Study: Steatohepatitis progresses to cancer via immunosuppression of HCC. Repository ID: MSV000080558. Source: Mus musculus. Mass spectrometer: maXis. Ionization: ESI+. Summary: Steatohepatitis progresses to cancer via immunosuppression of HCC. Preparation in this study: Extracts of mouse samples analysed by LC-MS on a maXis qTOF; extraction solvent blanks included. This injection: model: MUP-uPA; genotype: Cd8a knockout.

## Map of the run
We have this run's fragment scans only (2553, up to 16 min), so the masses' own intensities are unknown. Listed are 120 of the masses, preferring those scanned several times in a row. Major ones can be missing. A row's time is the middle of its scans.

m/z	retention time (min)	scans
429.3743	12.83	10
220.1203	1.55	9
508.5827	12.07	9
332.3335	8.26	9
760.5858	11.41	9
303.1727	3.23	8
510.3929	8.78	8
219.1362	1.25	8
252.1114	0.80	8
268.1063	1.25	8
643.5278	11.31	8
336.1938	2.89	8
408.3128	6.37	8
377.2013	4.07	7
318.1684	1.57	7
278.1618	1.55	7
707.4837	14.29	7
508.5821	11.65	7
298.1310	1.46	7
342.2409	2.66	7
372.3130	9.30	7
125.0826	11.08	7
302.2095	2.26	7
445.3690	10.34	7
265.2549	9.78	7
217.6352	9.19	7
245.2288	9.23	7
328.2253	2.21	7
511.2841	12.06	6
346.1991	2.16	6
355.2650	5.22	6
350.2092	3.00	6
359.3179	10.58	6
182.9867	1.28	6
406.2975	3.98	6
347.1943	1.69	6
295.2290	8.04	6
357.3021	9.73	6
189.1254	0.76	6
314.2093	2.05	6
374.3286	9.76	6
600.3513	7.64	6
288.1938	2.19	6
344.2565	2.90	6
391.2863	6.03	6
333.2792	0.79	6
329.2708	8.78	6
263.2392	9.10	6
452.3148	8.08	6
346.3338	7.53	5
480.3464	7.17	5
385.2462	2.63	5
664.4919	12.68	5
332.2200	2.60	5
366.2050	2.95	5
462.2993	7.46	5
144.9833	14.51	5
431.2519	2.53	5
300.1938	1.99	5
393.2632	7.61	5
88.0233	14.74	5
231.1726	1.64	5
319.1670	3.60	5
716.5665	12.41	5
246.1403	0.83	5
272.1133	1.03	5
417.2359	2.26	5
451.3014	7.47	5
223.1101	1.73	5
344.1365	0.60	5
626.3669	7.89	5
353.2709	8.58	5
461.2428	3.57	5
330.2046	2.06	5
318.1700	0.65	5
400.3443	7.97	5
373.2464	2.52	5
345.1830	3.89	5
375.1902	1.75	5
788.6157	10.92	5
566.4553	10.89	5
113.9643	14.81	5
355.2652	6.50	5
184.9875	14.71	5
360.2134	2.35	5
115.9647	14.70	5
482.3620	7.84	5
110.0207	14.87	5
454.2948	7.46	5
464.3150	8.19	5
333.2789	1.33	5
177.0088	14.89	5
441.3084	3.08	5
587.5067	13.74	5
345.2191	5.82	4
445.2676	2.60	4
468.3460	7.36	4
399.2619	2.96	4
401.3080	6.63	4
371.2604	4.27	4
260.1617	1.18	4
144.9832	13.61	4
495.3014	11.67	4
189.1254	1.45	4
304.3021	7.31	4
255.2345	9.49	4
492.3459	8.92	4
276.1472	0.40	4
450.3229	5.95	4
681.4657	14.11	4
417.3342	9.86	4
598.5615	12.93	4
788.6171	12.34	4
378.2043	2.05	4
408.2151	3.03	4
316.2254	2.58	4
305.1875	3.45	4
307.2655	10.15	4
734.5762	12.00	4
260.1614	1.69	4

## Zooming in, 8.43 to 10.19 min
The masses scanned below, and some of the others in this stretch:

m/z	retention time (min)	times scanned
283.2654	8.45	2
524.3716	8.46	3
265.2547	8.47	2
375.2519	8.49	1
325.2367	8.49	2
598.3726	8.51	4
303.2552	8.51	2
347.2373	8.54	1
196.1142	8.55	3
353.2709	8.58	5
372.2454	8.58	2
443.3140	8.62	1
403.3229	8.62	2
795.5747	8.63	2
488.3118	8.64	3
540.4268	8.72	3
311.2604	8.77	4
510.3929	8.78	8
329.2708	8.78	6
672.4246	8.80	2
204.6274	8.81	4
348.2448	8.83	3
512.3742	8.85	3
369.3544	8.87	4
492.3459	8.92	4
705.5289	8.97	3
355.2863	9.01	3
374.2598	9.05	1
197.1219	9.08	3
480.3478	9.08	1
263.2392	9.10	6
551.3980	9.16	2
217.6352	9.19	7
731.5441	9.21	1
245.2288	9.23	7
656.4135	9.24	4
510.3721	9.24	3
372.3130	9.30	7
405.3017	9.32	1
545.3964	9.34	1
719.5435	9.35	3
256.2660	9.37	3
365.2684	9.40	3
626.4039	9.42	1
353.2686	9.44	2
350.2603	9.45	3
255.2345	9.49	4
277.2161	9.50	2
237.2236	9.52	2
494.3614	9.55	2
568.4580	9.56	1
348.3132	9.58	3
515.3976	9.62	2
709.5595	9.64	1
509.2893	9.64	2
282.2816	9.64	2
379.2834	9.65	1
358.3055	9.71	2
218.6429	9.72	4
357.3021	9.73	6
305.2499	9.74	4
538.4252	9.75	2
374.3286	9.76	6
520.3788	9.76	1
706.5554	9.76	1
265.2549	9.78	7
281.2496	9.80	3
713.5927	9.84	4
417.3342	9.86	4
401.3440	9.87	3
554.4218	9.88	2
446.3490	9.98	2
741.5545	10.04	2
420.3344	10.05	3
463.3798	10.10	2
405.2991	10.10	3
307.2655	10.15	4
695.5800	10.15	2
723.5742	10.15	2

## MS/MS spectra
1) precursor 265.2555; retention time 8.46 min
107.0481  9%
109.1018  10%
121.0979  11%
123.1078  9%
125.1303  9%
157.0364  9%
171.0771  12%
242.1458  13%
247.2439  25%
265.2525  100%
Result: Tentative composition C18H33O+. This scan alone may not settle the call.

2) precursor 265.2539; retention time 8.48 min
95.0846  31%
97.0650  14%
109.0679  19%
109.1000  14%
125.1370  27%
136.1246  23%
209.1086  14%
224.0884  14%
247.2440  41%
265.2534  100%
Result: Ion formula C18H33O+; adduct and structure open.

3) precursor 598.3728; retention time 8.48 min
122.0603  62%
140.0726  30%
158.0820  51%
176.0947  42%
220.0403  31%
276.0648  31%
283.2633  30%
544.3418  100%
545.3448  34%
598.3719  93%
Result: Mass differences fit 3 H2O to 544.3418. No formula scored well. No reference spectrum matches.

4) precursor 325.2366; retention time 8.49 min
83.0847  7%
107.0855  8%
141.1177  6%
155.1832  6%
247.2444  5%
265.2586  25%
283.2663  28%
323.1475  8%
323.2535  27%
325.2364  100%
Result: Ion formula C17H34NaO4+; adduct and structure open. This ion alone may not settle the call.

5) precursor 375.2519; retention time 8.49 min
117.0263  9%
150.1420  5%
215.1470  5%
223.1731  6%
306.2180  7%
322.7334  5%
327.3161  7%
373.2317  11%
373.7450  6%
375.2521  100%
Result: Tentative composition C21H36NaO4+. This scan alone may not settle the call.

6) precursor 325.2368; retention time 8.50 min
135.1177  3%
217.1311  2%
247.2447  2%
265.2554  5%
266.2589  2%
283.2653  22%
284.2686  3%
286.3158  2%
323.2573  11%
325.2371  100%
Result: Tentative composition C17H34NaO4+. This ion alone may not settle the call.

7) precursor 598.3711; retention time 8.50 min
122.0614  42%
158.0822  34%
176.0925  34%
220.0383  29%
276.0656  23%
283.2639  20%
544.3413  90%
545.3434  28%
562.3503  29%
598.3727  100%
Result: Mass differences fit 2 H2O to 562.3503, 3 H2O to 544.3413. No formula scored well. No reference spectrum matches.

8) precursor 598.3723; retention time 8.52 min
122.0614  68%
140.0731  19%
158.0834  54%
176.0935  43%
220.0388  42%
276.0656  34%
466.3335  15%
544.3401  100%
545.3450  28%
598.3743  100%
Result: Mass differences fit 3 H2O to 544.3401, C5H8O4 to 466.3335. Fragments with one fitting formula: 140.0731 C7H10NO2+. Tentative formulas, best first: C33H53NNaO7+, score 0.08. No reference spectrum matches.

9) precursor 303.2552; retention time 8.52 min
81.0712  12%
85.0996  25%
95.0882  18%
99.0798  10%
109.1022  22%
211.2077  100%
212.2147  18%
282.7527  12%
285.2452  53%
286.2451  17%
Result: Tentatively the lipid MG 14:0 (C17H34O4, [M+H]+).
Assigned peaks: 81.0712 = C6H9+; 99.0798 = C6H11O+; 109.1022 = C8H13+; 211.2077 = C14H27O+ (loss of C3H8O3); 285.2452 = C17H33O3+ (loss of H2O)

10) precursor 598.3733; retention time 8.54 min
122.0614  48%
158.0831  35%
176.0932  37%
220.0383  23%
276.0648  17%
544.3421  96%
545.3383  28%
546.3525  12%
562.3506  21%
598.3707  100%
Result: Mass differences fit 2 H2O to 562.3506, 3 H2O to 544.3421. Tentative formulas, best first: C30H52N3O9+, score 0.29; C33H53NNaO7+, score 0.19. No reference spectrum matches.

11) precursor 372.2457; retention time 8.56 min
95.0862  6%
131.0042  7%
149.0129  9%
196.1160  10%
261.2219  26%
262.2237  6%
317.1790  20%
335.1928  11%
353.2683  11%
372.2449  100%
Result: No formula scored well. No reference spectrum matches.

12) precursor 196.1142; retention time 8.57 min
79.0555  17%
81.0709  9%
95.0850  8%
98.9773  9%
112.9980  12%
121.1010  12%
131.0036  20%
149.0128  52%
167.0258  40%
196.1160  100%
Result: No formula scored well. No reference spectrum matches.

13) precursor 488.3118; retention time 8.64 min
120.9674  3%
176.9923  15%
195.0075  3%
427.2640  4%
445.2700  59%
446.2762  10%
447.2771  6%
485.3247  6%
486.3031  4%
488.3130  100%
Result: Tentatively the lipid LPE O-18:1 (C23H48NO6P, [M+Na]+).
Assigned peaks: 120.9674 = C2H2O4P+; 176.9923 = C3H7NaO5P+; 427.2640 = C21H41NaO5P+ (loss of C2H7NO); 445.2700 = C21H43NaO6P+ (loss of C2H5N); 488.3130 = precursor

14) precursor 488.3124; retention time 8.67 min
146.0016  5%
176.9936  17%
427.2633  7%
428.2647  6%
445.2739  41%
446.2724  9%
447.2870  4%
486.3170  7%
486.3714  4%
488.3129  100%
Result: Probably LPE O-18:1, C23H48NO6P, as [M+Na]+.
Assigned peaks: 146.0016 = C4H5NO3P+; 427.2633 = C21H41NaO5P+ (loss of C2H7NO); 445.2739 = C21H43NaO6P+ (loss of C2H5N); 488.3129 = precursor

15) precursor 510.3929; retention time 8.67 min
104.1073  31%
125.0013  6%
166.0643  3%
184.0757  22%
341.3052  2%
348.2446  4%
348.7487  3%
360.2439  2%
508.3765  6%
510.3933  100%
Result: Probably LPC O-18:0, C26H56NO6P, as [M+H]+.
Assigned peaks: 104.1073 = C5H14NO+; 125.0013 = C2H6O4P+; 341.3052 = C21H41O3+; 510.3933 = precursor

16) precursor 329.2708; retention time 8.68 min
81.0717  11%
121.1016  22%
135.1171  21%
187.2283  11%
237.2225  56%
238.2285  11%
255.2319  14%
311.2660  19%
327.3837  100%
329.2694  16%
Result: Tentative composition C19H37O4+.

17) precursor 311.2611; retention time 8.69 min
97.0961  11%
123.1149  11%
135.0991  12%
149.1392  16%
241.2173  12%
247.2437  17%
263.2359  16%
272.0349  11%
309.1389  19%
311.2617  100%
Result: Ion formula C19H35O3+; adduct and structure open. This scan alone may not settle the call.

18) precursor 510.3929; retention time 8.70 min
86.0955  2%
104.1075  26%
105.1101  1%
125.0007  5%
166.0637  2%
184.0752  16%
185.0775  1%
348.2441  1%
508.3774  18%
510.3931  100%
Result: Ion C26H57NO6P+, likely [M+H]+ of C26H56NO6P; structure open.
Assigned peaks: 86.0955 = C5H12N+; 104.1075 = C5H14NO+; 125.0007 = C2H6O4P+; 166.0637 = C5H13NO3P+; 510.3931 = precursor

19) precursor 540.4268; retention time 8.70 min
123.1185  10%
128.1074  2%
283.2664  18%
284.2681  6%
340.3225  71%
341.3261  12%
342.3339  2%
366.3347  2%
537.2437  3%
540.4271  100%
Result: Ion C31H58NO6+, likely [M+H]+ of C31H57NO6; structure open.
Assigned peaks: 123.1185 = C9H15+; 283.2664 = C18H35O2+; 340.3225 = C21H42NO2+; 540.4271 = precursor
Possible structures for C31H57NO6 [M+H]+ (probability): CCCCCCCCCCCCCCCC(=O)OCCN1C(C)(C)CC(OC(=O)CCC(=O)O)CC1(C)C (in silico), p=23%; other, p=77%

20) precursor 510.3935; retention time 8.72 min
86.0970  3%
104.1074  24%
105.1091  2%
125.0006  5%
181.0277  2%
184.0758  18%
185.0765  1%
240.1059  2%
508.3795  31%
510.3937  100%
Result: Ion formula C26H57NO6P+; adduct and structure open.

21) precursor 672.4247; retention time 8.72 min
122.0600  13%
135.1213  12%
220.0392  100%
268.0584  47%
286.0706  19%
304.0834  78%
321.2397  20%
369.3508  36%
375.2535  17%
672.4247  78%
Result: Tentative composition C35H63NO9P+.
Assigned peaks: 122.0600 = C7H8NO+; 268.0584 = C8H15NO7P+; 369.3508 = C27H45+; 375.2535 = C23H35O4+; 672.4247 = precursor

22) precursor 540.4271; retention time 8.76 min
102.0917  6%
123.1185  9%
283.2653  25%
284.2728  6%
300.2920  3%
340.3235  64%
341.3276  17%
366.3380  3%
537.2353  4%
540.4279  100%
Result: Ion C31H58NO6+, likely [M+H]+ of C31H57NO6; structure open. Class: Fatty Acyls.
Assigned peaks: 102.0917 = C5H12NO+; 123.1185 = C9H15+; 283.2653 = C18H35O2+; 300.2920 = C18H38NO2+; 340.3235 = C21H42NO2+; 366.3380 = C23H44NO2+; 540.4279 = precursor
Possible structures for C31H57NO6 [M+H]+ (probability): CCCCCCCCCCCCCCCC(=O)OCCN1C(C)(C)CC(OC(=O)CCC(=O)O)CC1(C)C (in silico), p=23%; other, p=77%

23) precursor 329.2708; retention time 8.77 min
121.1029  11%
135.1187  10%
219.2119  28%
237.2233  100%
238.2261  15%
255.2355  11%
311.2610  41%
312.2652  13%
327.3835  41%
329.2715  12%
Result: Probably MG 16:1, C19H36O4, as [M+H]+.
Assigned peaks: 121.1029 = C9H13+; 135.1187 = C10H15+; 219.2119 = C16H27+; 237.2233 = C16H29O+ (loss of C3H8O3); 255.2355 = C16H31O2+ (loss of C3H6O2); 311.2610 = C19H35O3+ (loss of H2O); 329.2715 = precursor

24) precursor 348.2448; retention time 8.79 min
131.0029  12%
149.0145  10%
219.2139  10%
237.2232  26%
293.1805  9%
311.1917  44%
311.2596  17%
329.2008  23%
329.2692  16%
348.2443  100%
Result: No formula scored well. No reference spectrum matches.

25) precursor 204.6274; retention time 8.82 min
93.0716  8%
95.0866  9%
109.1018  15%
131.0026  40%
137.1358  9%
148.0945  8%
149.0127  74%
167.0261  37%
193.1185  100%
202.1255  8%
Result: No formula scored well. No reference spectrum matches.

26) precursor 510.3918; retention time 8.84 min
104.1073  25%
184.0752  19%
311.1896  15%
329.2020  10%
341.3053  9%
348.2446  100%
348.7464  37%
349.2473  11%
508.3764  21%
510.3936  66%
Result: Tentatively the lipid LPC O-18:0 (C26H56NO6P, [M+H]+).
Assigned peaks: 104.1073 = C5H14NO+; 341.3053 = C21H41O3+; 510.3936 = precursor

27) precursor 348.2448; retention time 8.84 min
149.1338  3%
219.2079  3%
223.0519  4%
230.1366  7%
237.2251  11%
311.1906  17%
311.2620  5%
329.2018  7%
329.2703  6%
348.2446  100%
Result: Fragments with one fitting formula: 149.1338 C11H17+. No formula scored well. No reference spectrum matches.

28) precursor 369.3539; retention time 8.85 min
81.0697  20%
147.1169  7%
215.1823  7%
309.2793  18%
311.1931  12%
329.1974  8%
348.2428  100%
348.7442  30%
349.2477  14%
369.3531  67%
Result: Ion formula C27H45+; adduct and structure open. This scan alone may not settle the call. Some main peaks are unassigned, so the spectrum may be mixed.

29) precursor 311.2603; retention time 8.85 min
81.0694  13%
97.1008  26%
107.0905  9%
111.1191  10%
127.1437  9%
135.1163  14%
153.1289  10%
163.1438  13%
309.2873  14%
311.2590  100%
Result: Ion formula C19H35O3+; adduct and structure open. This scan alone may not settle the call.

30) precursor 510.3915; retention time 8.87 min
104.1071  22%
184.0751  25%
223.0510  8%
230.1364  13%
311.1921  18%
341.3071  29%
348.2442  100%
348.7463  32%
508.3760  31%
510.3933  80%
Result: Tentatively the lipid LPC O-18:0 (C26H56NO6P, [M+H]+).
Assigned peaks: 104.1071 = C5H14NO+; 341.3071 = C21H41O3+; 510.3933 = precursor

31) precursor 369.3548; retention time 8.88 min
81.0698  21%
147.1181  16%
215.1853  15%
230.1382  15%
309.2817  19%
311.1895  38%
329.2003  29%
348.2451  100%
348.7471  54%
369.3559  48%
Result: Tentative composition C27H45+. This scan alone may not settle the call. Some main peaks are unassigned, so the spectrum may be mixed.

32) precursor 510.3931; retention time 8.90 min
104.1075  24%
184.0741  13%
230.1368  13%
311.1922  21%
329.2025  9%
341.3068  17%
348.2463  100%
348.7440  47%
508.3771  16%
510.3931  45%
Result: Tentatively the lipid LPC O-18:0 (C26H56NO6P, [M+H]+).
Assigned peaks: 104.1075 = C5H14NO+; 184.0741 = C5H15NO4P+; 341.3068 = C21H41O3+; 510.3931 = precursor

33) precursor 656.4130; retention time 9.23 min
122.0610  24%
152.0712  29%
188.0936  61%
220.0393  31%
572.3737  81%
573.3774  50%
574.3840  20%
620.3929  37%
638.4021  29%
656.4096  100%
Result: Mass differences fit H2O to 638.4021, 2 H2O to 620.3929. Tentative formulas, best first: C31H63NO11P+, score 0.69; C33H58N3O10+, score 0.27. If right, neutral C31H62NO11P, [M+H]+. Assuming C31H63NO11P+: assigned ions: 638.4021 C31H61NO10P+, 620.3929 C31H59NO9P+, 574.3840 C30H57NO7P+, 573.3774 C27H58O10P+, 572.3737 C30H55NO7P+, 188.0936 C8H14NO4+, 152.0712 C8H10NO2+, 122.0610 C7H8NO+. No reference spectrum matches.

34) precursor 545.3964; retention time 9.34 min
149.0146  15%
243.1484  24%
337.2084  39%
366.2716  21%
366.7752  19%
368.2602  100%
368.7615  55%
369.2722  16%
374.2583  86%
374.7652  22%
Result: Tentative composition C30H58O6P+. This ion alone may not settle the call. Some main peaks are unassigned, so the spectrum may be mixed.

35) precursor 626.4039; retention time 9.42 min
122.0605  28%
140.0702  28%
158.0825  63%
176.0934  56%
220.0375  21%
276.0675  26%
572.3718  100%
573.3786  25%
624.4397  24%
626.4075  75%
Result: Mass differences fit 3 H2O to 572.3718. No formula scored well. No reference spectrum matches.

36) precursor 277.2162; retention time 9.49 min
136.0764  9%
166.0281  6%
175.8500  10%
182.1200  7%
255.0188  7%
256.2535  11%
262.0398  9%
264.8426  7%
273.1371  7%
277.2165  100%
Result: Ion formula C16H30NaO2+; adduct and structure open. This ion alone may not settle the call.

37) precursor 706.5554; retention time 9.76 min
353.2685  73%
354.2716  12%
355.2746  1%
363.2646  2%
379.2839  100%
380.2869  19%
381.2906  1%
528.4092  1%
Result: Tentative formulas, best first: C42H77NO5P+, score 0.12. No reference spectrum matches.

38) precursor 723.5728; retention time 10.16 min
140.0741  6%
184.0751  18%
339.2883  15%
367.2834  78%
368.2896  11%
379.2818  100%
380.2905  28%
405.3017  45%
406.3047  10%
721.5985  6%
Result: Tentative formulas, best first: C43H80O6P+, score 0.16. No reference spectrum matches.

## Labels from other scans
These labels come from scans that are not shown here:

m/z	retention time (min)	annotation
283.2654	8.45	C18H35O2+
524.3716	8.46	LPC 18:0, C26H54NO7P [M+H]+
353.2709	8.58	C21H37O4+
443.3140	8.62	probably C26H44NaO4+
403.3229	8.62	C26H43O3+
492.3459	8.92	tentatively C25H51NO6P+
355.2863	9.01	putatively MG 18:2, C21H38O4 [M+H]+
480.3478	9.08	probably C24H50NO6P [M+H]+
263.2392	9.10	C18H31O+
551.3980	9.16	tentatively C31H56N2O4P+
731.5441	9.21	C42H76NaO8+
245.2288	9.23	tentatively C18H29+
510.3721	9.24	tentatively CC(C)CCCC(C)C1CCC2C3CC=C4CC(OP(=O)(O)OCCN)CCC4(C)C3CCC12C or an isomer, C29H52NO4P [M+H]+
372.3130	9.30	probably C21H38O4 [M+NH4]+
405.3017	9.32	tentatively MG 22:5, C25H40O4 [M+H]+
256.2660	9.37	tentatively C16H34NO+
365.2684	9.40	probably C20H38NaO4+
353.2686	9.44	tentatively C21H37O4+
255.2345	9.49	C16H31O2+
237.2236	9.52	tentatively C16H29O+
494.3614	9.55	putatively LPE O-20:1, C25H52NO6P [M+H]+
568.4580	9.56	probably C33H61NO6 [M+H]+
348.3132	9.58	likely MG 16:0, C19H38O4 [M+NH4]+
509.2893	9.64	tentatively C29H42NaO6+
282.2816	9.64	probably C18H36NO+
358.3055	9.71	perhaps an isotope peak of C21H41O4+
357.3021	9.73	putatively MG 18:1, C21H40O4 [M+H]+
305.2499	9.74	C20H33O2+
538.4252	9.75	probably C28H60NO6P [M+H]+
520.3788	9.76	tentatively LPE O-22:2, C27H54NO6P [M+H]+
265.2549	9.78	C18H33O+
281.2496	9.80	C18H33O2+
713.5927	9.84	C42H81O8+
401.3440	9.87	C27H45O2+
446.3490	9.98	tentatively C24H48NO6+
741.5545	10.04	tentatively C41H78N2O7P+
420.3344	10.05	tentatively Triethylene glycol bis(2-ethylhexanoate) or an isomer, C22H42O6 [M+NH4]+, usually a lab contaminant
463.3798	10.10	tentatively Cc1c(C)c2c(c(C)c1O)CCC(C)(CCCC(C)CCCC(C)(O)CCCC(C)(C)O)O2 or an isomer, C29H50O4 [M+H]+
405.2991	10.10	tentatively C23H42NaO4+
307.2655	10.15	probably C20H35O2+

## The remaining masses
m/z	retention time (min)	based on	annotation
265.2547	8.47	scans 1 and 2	tentatively C18H33O+
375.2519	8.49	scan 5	tentatively C21H36NaO4+
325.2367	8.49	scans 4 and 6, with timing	probably [M+Na]+ of the molecule that gives 303.2552 (tentatively MG 14:0)
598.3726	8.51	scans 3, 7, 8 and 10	unlabelled
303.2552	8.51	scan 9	tentatively MG 14:0, C17H34O4 [M+H]+
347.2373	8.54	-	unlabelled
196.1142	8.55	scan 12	unlabelled
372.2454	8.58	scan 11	unlabelled
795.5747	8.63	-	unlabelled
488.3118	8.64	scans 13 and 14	likely LPE O-18:1, C23H48NO6P [M+Na]+
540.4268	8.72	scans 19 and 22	probably C31H57NO6 [M+H]+
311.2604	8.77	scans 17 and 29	probably C19H35O3+
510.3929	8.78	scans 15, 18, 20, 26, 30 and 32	likely LPC O-18:0, C26H56NO6P [M+H]+
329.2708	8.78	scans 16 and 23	likely MG 16:1, C19H36O4 [M+H]+
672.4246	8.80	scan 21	tentatively C35H63NO9P+
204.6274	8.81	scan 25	unlabelled
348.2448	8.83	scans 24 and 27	unlabelled
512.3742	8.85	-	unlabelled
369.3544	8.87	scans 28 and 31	probably C27H45+ (the spectrum may be mixed)
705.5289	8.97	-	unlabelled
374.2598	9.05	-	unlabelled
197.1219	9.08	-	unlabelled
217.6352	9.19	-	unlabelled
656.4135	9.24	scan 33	unlabelled
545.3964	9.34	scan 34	tentatively C30H58O6P+ (the spectrum may be mixed)
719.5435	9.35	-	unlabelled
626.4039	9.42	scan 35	unlabelled
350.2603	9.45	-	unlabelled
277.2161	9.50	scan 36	probably C16H30NaO2+
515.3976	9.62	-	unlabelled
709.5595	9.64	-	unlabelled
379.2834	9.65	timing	probably [M+Na]+ of the molecule that gives 357.3021 (putatively MG 18:1)
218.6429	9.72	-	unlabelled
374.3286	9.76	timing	probably [M+NH4]+ of the molecule that gives 357.3021 (putatively MG 18:1)
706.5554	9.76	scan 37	unlabelled
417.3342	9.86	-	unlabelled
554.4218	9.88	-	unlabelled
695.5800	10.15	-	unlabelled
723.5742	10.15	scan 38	unlabelled

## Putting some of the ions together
- At 8.51 min, 2 masses probably come from one molecule, tentatively MG 14:0 (C17H34O4): 303.2552 [M+H]+ and 325.2367 [M+Na]+.
- At 9.73 min, 3 masses probably come from one molecule, putatively MG 18:1 (C21H40O4): 357.3021 [M+H]+, 379.2834 [M+Na]+ and 374.3286 [M+NH4]+.